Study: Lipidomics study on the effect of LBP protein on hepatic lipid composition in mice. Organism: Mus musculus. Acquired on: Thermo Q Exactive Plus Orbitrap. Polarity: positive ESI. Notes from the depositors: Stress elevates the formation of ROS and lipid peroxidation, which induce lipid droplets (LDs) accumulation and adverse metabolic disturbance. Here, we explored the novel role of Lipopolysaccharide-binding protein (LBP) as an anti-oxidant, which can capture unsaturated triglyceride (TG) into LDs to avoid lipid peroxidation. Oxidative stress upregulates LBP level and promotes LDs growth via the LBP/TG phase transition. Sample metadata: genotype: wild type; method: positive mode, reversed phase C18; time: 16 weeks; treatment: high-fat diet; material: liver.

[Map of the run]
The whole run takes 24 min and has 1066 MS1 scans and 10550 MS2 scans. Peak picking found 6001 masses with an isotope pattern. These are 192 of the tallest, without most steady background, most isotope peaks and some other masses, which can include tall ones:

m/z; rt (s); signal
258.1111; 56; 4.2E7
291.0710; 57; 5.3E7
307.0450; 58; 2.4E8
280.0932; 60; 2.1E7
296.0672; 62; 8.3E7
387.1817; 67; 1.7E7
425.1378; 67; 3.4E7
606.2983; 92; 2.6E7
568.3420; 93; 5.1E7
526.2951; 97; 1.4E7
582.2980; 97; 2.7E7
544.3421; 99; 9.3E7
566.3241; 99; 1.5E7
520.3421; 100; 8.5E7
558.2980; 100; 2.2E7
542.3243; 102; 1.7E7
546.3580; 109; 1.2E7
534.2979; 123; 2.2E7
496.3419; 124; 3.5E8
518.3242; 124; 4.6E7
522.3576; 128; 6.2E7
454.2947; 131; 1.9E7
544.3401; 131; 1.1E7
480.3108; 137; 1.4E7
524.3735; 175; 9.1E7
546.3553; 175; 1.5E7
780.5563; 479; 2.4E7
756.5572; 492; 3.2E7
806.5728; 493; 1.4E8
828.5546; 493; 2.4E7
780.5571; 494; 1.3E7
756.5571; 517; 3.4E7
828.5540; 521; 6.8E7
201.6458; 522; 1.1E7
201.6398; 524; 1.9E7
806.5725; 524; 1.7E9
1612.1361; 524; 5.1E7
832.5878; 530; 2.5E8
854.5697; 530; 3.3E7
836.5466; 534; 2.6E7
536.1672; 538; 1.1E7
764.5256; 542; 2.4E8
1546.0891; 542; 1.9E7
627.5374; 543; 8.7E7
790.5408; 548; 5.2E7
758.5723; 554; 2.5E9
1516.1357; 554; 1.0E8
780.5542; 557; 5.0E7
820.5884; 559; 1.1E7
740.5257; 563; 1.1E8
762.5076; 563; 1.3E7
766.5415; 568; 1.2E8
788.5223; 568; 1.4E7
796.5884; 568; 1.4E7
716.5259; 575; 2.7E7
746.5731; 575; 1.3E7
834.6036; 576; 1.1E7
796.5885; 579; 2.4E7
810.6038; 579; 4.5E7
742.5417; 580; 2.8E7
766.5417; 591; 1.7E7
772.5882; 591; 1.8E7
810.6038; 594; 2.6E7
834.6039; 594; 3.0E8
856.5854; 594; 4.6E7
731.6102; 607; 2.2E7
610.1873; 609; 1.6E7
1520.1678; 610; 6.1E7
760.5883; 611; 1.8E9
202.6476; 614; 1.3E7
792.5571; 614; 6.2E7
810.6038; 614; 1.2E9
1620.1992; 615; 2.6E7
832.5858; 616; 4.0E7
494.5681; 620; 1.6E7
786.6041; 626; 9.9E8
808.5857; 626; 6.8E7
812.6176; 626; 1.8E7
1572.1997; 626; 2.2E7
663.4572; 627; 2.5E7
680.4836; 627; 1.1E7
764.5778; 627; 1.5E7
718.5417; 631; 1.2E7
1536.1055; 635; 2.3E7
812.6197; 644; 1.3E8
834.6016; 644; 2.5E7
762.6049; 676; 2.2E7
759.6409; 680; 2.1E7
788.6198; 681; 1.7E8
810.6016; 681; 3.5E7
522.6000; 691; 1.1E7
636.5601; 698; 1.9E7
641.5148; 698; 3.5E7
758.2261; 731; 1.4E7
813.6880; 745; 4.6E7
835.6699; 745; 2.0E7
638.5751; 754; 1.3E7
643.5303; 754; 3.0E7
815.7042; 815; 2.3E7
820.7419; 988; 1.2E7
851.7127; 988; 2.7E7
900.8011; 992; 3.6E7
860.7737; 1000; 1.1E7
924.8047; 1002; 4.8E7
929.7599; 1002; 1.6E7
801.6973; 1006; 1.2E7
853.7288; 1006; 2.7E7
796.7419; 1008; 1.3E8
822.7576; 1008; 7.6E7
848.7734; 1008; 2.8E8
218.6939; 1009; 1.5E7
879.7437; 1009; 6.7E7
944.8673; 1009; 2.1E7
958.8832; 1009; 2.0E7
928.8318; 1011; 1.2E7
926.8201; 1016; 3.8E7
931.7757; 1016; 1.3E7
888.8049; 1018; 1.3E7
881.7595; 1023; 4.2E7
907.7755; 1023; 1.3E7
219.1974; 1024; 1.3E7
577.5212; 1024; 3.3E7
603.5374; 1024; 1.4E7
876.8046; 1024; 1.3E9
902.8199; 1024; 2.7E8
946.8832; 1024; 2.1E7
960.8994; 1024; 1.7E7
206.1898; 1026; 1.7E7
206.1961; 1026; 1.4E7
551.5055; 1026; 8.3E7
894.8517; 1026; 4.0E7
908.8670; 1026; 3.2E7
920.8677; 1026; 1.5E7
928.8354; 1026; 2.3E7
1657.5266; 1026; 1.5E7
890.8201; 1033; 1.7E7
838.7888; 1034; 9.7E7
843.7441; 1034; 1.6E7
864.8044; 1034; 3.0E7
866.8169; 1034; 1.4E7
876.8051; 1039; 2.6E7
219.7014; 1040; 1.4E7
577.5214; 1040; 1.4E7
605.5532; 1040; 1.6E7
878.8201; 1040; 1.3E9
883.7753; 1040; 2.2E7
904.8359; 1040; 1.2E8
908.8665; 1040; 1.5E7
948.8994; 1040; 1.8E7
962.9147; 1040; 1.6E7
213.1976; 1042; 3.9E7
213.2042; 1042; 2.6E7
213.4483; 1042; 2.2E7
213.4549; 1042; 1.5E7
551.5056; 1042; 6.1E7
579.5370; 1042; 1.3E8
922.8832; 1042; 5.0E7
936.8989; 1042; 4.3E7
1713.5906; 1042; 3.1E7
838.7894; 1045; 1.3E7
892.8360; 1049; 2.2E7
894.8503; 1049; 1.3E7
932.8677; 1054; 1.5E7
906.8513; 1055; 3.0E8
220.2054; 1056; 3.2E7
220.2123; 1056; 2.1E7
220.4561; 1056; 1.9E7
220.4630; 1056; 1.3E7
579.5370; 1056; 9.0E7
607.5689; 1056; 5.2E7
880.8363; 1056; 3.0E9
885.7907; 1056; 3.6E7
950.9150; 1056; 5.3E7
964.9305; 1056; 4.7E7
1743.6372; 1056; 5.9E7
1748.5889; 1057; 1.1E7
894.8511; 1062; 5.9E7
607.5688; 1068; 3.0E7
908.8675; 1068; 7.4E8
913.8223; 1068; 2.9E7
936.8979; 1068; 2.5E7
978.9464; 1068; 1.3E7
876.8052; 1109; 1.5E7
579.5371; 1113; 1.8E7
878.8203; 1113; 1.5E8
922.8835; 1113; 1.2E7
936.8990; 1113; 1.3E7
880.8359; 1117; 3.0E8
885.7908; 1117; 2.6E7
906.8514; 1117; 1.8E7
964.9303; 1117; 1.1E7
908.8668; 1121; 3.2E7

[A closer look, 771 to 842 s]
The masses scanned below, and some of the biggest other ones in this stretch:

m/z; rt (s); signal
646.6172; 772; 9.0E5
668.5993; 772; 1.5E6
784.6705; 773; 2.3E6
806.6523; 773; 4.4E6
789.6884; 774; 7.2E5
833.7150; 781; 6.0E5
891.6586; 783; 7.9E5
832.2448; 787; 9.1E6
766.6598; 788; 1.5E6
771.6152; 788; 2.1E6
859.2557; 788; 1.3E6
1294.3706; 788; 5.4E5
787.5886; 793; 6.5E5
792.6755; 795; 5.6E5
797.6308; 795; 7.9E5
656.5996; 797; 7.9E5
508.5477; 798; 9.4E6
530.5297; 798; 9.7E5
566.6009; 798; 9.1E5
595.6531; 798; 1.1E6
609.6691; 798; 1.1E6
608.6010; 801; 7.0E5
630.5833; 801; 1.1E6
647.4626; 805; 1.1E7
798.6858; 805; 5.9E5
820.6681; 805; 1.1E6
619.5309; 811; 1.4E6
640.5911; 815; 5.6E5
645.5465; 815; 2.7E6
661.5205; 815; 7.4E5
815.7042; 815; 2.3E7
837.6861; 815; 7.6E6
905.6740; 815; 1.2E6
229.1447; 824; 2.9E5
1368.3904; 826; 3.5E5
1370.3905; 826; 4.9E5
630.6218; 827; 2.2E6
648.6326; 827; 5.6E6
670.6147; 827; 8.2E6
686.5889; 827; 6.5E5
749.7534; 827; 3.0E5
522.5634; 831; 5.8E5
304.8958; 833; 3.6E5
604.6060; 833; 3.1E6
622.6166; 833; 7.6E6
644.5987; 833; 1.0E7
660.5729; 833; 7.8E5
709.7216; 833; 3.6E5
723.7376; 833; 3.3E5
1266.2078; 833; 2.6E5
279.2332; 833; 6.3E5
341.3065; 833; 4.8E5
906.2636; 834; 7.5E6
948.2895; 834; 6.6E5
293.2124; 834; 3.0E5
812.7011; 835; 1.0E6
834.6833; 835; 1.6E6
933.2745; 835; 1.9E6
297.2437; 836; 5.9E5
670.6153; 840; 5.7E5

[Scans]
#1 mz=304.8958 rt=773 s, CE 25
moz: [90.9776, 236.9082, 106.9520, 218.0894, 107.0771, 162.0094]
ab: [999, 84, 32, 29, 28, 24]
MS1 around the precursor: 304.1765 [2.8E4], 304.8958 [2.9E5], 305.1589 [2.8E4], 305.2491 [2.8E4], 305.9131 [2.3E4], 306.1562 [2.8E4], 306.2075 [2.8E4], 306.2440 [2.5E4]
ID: Likely inorganic or metal-containing ion. This scan alone may not settle the call.

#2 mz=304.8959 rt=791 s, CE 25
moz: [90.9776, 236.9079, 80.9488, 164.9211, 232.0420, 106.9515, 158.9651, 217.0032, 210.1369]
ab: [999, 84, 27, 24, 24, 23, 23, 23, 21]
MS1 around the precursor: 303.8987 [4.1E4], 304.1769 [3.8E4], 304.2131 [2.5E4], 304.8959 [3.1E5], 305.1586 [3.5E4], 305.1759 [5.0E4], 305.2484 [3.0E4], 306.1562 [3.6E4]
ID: Likely inorganic or metal-containing ion. This scan alone may not settle the call.

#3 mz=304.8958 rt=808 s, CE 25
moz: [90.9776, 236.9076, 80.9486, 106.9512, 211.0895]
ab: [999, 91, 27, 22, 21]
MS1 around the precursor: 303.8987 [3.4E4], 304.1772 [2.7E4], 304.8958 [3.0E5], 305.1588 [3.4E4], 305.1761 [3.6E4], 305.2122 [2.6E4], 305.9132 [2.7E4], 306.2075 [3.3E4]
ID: Likely inorganic or metal-containing ion. This scan alone may not settle the call.

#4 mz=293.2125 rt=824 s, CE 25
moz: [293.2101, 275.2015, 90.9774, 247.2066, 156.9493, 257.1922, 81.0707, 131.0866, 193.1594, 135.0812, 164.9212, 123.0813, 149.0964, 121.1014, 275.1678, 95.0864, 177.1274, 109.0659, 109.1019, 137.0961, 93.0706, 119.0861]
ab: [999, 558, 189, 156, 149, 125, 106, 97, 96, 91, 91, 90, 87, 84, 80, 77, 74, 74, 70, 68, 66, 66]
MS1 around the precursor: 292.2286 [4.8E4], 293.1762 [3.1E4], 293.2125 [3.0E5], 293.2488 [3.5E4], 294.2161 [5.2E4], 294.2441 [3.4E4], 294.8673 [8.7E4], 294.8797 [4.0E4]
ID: Mass differences fit 2 H2O to 257.1922, CH2O2 to 247.2066. Low-mass fragments fit 135.0812 C9H11O+, 131.0866 C10H11+, 123.0813 C8H11O+, 119.0861 C9H11+, 109.1019 C8H13+, 109.0659 C7H9O+, 95.0864 C7H11+, 93.0706 C7H9+, 81.0707 C6H9+.

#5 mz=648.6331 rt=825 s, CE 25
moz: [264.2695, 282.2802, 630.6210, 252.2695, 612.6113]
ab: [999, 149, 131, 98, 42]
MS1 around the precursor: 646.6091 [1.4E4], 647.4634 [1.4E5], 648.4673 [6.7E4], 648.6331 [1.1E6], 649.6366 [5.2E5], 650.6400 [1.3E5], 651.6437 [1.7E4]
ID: Cer 18:1;O2/24:1, C42H81NO3, [M+H]+; ceramide by its class-specific fragments.
Peaks:
- 630.6210 C42H80NO2+ (H2O lost)
- 612.6113 C42H78NO+ (2 H2O lost)

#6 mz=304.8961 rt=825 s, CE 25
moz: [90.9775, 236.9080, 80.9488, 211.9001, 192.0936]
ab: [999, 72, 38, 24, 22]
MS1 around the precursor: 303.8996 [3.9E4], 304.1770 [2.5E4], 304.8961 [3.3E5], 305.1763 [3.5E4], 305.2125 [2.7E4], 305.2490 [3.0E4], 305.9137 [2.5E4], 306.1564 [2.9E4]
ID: Likely inorganic or metal-containing ion. This scan alone may not settle the call.

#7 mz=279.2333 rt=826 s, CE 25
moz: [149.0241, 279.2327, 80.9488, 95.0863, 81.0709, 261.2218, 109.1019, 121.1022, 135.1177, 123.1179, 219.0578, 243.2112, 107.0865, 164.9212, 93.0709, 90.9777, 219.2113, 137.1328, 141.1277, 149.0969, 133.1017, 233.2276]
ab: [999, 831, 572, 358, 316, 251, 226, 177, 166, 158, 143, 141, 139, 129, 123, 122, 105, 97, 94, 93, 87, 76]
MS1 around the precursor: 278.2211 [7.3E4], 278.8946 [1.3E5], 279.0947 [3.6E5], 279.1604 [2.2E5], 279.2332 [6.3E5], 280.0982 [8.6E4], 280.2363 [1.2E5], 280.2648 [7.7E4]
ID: Composition C18H31O2+; not identified further. May be an in-source fragment. The spectrum may be mixed.

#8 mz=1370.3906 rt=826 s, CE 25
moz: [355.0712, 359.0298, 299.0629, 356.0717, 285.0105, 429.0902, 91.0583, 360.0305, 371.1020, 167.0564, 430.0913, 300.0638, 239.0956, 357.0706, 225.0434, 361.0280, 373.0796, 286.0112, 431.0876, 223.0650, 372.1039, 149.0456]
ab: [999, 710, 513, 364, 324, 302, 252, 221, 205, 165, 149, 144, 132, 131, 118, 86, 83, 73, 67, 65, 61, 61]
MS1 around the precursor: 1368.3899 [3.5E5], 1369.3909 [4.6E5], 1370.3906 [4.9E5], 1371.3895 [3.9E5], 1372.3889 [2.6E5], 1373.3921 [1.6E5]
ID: Likely siloxane background ion.

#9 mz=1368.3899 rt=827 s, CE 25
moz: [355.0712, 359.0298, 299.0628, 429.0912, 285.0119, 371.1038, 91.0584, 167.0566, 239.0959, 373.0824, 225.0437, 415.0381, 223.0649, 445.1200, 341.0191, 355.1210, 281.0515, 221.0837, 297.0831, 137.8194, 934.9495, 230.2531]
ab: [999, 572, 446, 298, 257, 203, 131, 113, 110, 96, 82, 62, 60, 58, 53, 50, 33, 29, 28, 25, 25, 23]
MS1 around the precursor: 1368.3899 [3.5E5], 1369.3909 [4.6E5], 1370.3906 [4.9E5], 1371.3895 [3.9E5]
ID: Likely siloxane background ion.

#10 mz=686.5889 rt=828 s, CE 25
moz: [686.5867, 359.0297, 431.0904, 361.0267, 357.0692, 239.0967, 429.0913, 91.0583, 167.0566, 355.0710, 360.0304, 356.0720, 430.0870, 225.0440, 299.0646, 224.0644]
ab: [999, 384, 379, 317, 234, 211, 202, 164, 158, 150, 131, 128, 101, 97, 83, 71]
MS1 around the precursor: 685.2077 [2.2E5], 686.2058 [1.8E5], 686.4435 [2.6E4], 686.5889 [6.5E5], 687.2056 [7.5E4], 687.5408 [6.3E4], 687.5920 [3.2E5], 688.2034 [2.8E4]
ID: Appears at about the same time as scan 5, and together they fit one molecule, C42H81NO3, as [M+H]+ there and [M+K]+ here. The ion is then C42H81KNO3+.

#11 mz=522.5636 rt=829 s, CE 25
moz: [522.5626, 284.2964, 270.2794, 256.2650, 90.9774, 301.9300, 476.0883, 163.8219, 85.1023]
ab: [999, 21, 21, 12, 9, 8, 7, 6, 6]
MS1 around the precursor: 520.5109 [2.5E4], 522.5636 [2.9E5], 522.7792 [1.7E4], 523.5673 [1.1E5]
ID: Tentative composition C35H72NO+. This scan alone may not settle the call.

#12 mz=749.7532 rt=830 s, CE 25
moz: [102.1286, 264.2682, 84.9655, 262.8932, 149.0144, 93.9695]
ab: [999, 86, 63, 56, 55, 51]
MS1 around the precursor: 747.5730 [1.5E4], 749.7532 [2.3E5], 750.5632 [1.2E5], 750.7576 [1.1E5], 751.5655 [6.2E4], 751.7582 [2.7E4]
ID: Candidate ion formulas, none certain: C48H97N2O3+, score 0.17. Low-mass fragments fit 102.1286 C6H16N+.

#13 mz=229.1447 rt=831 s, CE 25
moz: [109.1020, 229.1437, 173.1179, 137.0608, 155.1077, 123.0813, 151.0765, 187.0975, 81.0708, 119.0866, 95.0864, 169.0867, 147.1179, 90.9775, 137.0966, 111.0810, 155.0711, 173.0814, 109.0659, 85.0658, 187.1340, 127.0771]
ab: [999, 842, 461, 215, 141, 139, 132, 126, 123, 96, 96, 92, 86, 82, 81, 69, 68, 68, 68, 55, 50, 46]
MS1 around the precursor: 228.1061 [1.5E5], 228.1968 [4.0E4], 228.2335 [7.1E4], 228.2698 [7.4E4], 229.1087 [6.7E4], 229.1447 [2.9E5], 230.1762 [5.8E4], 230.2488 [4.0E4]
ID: Candidate ion formulas, none certain: C12H21O4+, score 0.83. Top candidate: [M+H]+ of C12H20O4. If C12H21O4+: peaks explained: 187.1340 C10H19O3+, 187.0975 C9H15O4+, 173.1179 C9H17O3+, 173.0814 C8H13O4+, 169.0867 C9H13O3+, 155.1077 C9H15O2+, 155.0711 C8H11O3+, 151.0765 C9H11O2+, 147.1179 C11H15+, 137.0966 C9H13O+, 127.0771 C7H11O2+, 123.0813 C8H11O+, 119.0866 C9H11+, 111.0810 C7H11O+, 109.1020 C8H13+, 109.0659 C7H9O+, 95.0864 C7H11+, 85.0658 C5H9O+, 81.0708 C6H9+. Mass differences fit C3H6 to 187.0975.

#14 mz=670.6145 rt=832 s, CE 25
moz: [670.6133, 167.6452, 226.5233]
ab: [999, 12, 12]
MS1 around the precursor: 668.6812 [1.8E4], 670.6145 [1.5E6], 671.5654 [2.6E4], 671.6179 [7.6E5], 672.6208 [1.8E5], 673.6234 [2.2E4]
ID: Comes out with scan 5, and the two masses fit one molecule, C42H81NO3, as [M+H]+ there and [M+Na]+ here. The ion is then C42H81NNaO3+.

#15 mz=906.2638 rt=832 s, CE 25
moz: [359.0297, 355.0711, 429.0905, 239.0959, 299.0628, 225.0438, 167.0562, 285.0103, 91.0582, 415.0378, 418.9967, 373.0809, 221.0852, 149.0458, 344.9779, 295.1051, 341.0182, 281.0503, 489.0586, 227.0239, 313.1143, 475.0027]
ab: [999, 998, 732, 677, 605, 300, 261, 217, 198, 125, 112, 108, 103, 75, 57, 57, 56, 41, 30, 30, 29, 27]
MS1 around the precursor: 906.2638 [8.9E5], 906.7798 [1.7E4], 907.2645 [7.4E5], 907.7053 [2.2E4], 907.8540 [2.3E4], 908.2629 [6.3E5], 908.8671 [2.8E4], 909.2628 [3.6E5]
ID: Likely siloxane background ion.

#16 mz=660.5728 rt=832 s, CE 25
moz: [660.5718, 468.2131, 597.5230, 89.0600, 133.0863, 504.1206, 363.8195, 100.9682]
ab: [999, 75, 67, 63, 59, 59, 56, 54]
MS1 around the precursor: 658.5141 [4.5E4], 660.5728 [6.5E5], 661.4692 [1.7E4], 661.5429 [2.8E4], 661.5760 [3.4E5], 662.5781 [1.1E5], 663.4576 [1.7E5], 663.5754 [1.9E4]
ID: Composition C40H79KNO3+; not identified further. Another ion of the same compound would help confirm this.

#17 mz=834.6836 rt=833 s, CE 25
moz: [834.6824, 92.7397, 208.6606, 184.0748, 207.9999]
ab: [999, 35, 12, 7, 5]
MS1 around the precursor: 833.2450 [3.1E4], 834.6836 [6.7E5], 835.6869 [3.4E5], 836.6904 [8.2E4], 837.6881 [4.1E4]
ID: Composition C48H93NNaO8+; not identified further. Another ion of the same compound would help confirm this.

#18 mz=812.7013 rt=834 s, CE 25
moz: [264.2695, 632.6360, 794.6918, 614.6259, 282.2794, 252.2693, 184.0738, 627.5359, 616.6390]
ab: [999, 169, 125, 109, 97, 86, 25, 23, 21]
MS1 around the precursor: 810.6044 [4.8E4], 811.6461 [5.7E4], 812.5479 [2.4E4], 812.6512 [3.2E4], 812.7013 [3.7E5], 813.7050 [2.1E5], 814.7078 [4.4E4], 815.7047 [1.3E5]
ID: Level 3: HexCer 18:1;O2/24:0 | C48H93NO8 | [M+H]+.
Peaks:
- 794.6918 C48H92NO7+ (H2O lost)
- 614.6259 C42H80NO+ (C6H14O7 lost)

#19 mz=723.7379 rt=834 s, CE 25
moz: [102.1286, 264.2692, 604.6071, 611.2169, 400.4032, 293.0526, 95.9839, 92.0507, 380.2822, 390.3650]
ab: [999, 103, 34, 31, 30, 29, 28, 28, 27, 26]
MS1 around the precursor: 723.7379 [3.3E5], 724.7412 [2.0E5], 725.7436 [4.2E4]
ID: Candidate ion formulas, none certain: C46H95N2O3+, score 0.65. Top candidate: [M+H]+ of C46H94N2O3. Low-mass fragments fit 102.1286 C6H16N+.

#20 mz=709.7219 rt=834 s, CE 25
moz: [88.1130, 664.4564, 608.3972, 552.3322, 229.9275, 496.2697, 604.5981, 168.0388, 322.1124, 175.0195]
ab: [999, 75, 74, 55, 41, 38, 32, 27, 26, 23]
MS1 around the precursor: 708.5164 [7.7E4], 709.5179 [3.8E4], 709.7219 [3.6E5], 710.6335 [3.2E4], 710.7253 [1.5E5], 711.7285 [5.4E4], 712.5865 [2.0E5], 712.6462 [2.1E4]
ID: Candidate ion formulas, none certain: C45H93N2O3+, score 0.34. Low-mass fragments fit 88.1130 C5H14N+.

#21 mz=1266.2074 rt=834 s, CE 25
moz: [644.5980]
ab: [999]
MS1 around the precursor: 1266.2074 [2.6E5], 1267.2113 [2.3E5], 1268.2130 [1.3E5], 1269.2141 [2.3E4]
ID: Appears at about the same time as scan 16, and the two masses fit one molecule, C40H79NO3, as [M+K]+ there and [2M+Na]+ here. So this ion is probably C80H158N2NaO6+.

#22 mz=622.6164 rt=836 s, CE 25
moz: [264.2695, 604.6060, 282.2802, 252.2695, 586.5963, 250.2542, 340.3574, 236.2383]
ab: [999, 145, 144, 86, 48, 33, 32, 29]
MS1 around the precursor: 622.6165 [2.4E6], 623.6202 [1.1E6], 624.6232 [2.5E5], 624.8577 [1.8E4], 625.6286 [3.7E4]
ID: Elutes with scan 16, and together they fit one molecule, C40H79NO3, as [M+K]+ there and [M+H]+ here. Lipid: Cer 18:1;O2/22:0 (C40H79NO3, [M+H]+).
Peaks:
- 604.6060 C40H78NO2+ (H2O lost)
- 586.5963 C40H76NO+ (2 H2O lost)

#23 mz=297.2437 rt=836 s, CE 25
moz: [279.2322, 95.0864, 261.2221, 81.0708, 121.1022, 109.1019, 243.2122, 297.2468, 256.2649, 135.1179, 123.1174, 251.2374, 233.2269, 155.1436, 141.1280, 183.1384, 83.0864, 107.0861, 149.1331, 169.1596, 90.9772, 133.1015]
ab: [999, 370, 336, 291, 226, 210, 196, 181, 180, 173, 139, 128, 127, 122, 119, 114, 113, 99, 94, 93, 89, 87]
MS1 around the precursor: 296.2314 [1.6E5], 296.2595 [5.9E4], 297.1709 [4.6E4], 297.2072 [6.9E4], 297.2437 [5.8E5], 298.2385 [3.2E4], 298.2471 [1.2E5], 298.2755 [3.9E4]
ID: Composition C18H33O3+; not identified further.
Peaks:
- 297.2468 precursor
- 243.2122 C18H27+ (3 H2O lost)
- 169.1596 C11H21O+ (C7H12O2 lost)
- 155.1436 C10H19O+ (C8H14O2 lost)
- 149.1331 C11H17+ (C7H16O3 lost)
- 141.1280 C9H17O+ (C9H16O2 lost)
- 135.1179 C10H15+ (C8H18O3 lost)
- 133.1015 C10H13+
- 123.1174 C9H15+ (C9H18O3 lost)
- 121.1022 C9H13+ (C9H20O3 lost)
- 109.1019 C8H13+ (C10H20O3 lost)
- 107.0861 C8H11+ (C10H22O3 lost)
- 95.0864 C7H11+
- 83.0864 C6H11+
- 81.0708 C6H9+

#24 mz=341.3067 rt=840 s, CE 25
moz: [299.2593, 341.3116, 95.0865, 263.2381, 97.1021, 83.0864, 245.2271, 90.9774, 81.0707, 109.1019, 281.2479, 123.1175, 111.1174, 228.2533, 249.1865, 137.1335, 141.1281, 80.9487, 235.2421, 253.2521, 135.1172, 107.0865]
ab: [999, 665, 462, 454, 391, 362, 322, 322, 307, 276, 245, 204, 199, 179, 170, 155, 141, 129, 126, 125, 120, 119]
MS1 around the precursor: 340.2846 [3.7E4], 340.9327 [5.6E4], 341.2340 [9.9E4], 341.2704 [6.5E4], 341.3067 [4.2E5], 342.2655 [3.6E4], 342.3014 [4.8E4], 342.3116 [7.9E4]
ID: Candidate ion formulas, none certain: C21H41O3+, score 0.76. If C21H41O3+: assigned product ions: 299.2593 C18H35O3+, 263.2381 C18H31O+, 141.1281 C9H17O+, 137.1335 C10H17+, 135.1172 C10H15+, 123.1175 C9H15+, 111.1174 C8H15+, 109.1019 C8H13+, 107.0865 C8H11+, 97.1021 C7H13+, 95.0865 C7H11+, 83.0864 C6H11+, 81.0707 C6H9+.

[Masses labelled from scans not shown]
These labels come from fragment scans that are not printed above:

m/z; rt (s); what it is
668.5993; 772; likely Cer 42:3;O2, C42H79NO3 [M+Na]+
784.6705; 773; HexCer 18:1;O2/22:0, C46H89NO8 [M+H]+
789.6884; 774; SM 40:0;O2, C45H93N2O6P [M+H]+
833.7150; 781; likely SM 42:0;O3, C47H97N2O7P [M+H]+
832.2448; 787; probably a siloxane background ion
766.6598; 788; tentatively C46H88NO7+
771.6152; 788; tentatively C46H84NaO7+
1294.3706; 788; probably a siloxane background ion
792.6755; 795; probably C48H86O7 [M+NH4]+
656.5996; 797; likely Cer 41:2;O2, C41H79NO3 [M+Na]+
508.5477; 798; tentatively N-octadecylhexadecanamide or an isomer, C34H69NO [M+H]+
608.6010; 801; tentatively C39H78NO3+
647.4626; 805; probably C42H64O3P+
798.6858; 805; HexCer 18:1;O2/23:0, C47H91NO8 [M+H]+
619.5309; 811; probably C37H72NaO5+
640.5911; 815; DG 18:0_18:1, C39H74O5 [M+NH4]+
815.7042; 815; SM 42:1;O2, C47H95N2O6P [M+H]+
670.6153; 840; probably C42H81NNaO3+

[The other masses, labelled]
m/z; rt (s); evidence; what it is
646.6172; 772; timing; probably [M+H]+ of the molecule that gives 668.5993 (likely Cer 42:3;O2)
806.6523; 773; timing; probably [M+Na]+ of the molecule that gives 784.6705 (HexCer 18:1;O2/22:0)
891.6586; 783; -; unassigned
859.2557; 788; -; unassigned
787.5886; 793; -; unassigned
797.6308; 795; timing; probably [M+Na]+ of the molecule that gives 792.6755 (C48H86O7)
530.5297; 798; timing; probably [M+Na]+ of the molecule that gives 508.5477 (tentatively N-octadecylhexadecanamide or an isomer)
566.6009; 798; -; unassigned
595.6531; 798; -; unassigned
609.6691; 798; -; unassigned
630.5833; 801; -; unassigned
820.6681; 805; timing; probably [M+Na]+ of the molecule that gives 798.6858 (HexCer 18:1;O2/23:0)
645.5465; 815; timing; probably [M+Na]+ of the molecule that gives 640.5911 (DG 18:0_18:1)
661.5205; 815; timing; probably [M+K]+ of the molecule that gives 640.5911 (DG 18:0_18:1)
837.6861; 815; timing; probably [M+Na]+ of the molecule that gives 815.7042 (SM 42:1;O2)
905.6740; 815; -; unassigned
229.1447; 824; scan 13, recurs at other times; unassigned (perhaps background, or a peak's tail)
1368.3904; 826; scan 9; probably a siloxane background ion
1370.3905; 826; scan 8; probably a siloxane background ion
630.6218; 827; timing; probably [M+H-H2O]+ of the molecule that gives 648.6326 (Cer 18:1;O2/24:1)
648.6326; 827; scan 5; Cer 18:1;O2/24:1, C42H81NO3 [M+H]+
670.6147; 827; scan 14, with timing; probably [M+Na]+ of the molecule that gives 648.6326 (Cer 18:1;O2/24:1)
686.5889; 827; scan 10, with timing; probably [M+K]+ of the molecule that gives 648.6326 (Cer 18:1;O2/24:1)
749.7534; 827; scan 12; unassigned
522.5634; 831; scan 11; tentatively C35H72NO+
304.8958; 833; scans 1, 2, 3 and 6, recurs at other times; probably an inorganic or metal-containing ion (perhaps background, or a peak's tail)
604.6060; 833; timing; probably [M+H-H2O]+ of the molecule that gives 622.6166 (Cer 18:1;O2/22:0)
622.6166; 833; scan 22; Cer 18:1;O2/22:0, C40H79NO3 [M+H]+
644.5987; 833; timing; probably [M+Na]+ of the molecule that gives 622.6166 (Cer 18:1;O2/22:0)
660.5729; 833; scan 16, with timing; probably [M+K]+ of the molecule that gives 622.6166 (Cer 18:1;O2/22:0)
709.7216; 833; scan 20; unassigned
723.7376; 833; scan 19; unassigned
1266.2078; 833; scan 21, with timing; probably [2M+Na]+ of the molecule that gives 622.6166 (Cer 18:1;O2/22:0)
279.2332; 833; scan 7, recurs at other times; probably C18H31O2+ (the spectrum may be mixed) (perhaps background, or a peak's tail)
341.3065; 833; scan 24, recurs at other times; unassigned (perhaps background, or a peak's tail)
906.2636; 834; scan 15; probably a siloxane background ion
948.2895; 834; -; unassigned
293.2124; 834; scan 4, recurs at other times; unassigned (perhaps background, or a peak's tail)
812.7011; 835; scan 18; HexCer 18:1;O2/24:0, C48H93NO8 [M+H]+
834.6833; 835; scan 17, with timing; probably [M+Na]+ of the molecule that gives 812.7011 (HexCer 18:1;O2/24:0)
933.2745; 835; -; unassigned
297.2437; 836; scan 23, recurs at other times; C18H33O3+ (perhaps background, or a peak's tail)

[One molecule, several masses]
- At 772 s, 2 masses probably come from one molecule, likely Cer 42:3;O2 (C42H79NO3): 668.5993 [M+Na]+ and 646.6172 [M+H]+.
- At 773 s, 2 masses probably come from one molecule, HexCer 18:1;O2/22:0 (C46H89NO8): 784.6705 [M+H]+ and 806.6523 [M+Na]+.
- At 795 s, 2 masses probably come from one molecule, C48H86O7: 792.6755 [M+NH4]+ and 797.6308 [M+Na]+.
- At 798 s, 2 masses probably come from one molecule, tentatively N-octadecylhexadecanamide or an isomer (C34H69NO): 508.5477 [M+H]+ and 530.5297 [M+Na]+.
- At 805 s, 2 masses probably come from one molecule, HexCer 18:1;O2/23:0 (C47H91NO8): 798.6858 [M+H]+ and 820.6681 [M+Na]+.
- At 815 s, 2 masses probably come from one molecule, SM 42:1;O2 (C47H95N2O6P): 815.7042 [M+H]+ and 837.6861 [M+Na]+.
- At 815 s, 3 masses probably come from one molecule, DG 18:0_18:1 (C39H74O5): 640.5911 [M+NH4]+, 645.5465 [M+Na]+ and 661.5205 [M+K]+.
- At 827 s, 4 masses probably come from one molecule, Cer 18:1;O2/24:1 (C42H81NO3): 648.6326 [M+H]+, 670.6147 [M+Na]+, 686.5889 [M+K]+ and 630.6218 [M+H-H2O]+.
- At 833 s, 5 masses probably come from one molecule, Cer 18:1;O2/22:0 (C40H79NO3): 622.6166 [M+H]+, 644.5987 [M+Na]+, 660.5729 [M+K]+, 604.6060 [M+H-H2O]+ and 1266.2078 [2M+Na]+.
- At 835 s, 2 masses probably come from one molecule, HexCer 18:1;O2/24:0 (C48H93NO8): 812.7011 [M+H]+ and 834.6833 [M+Na]+.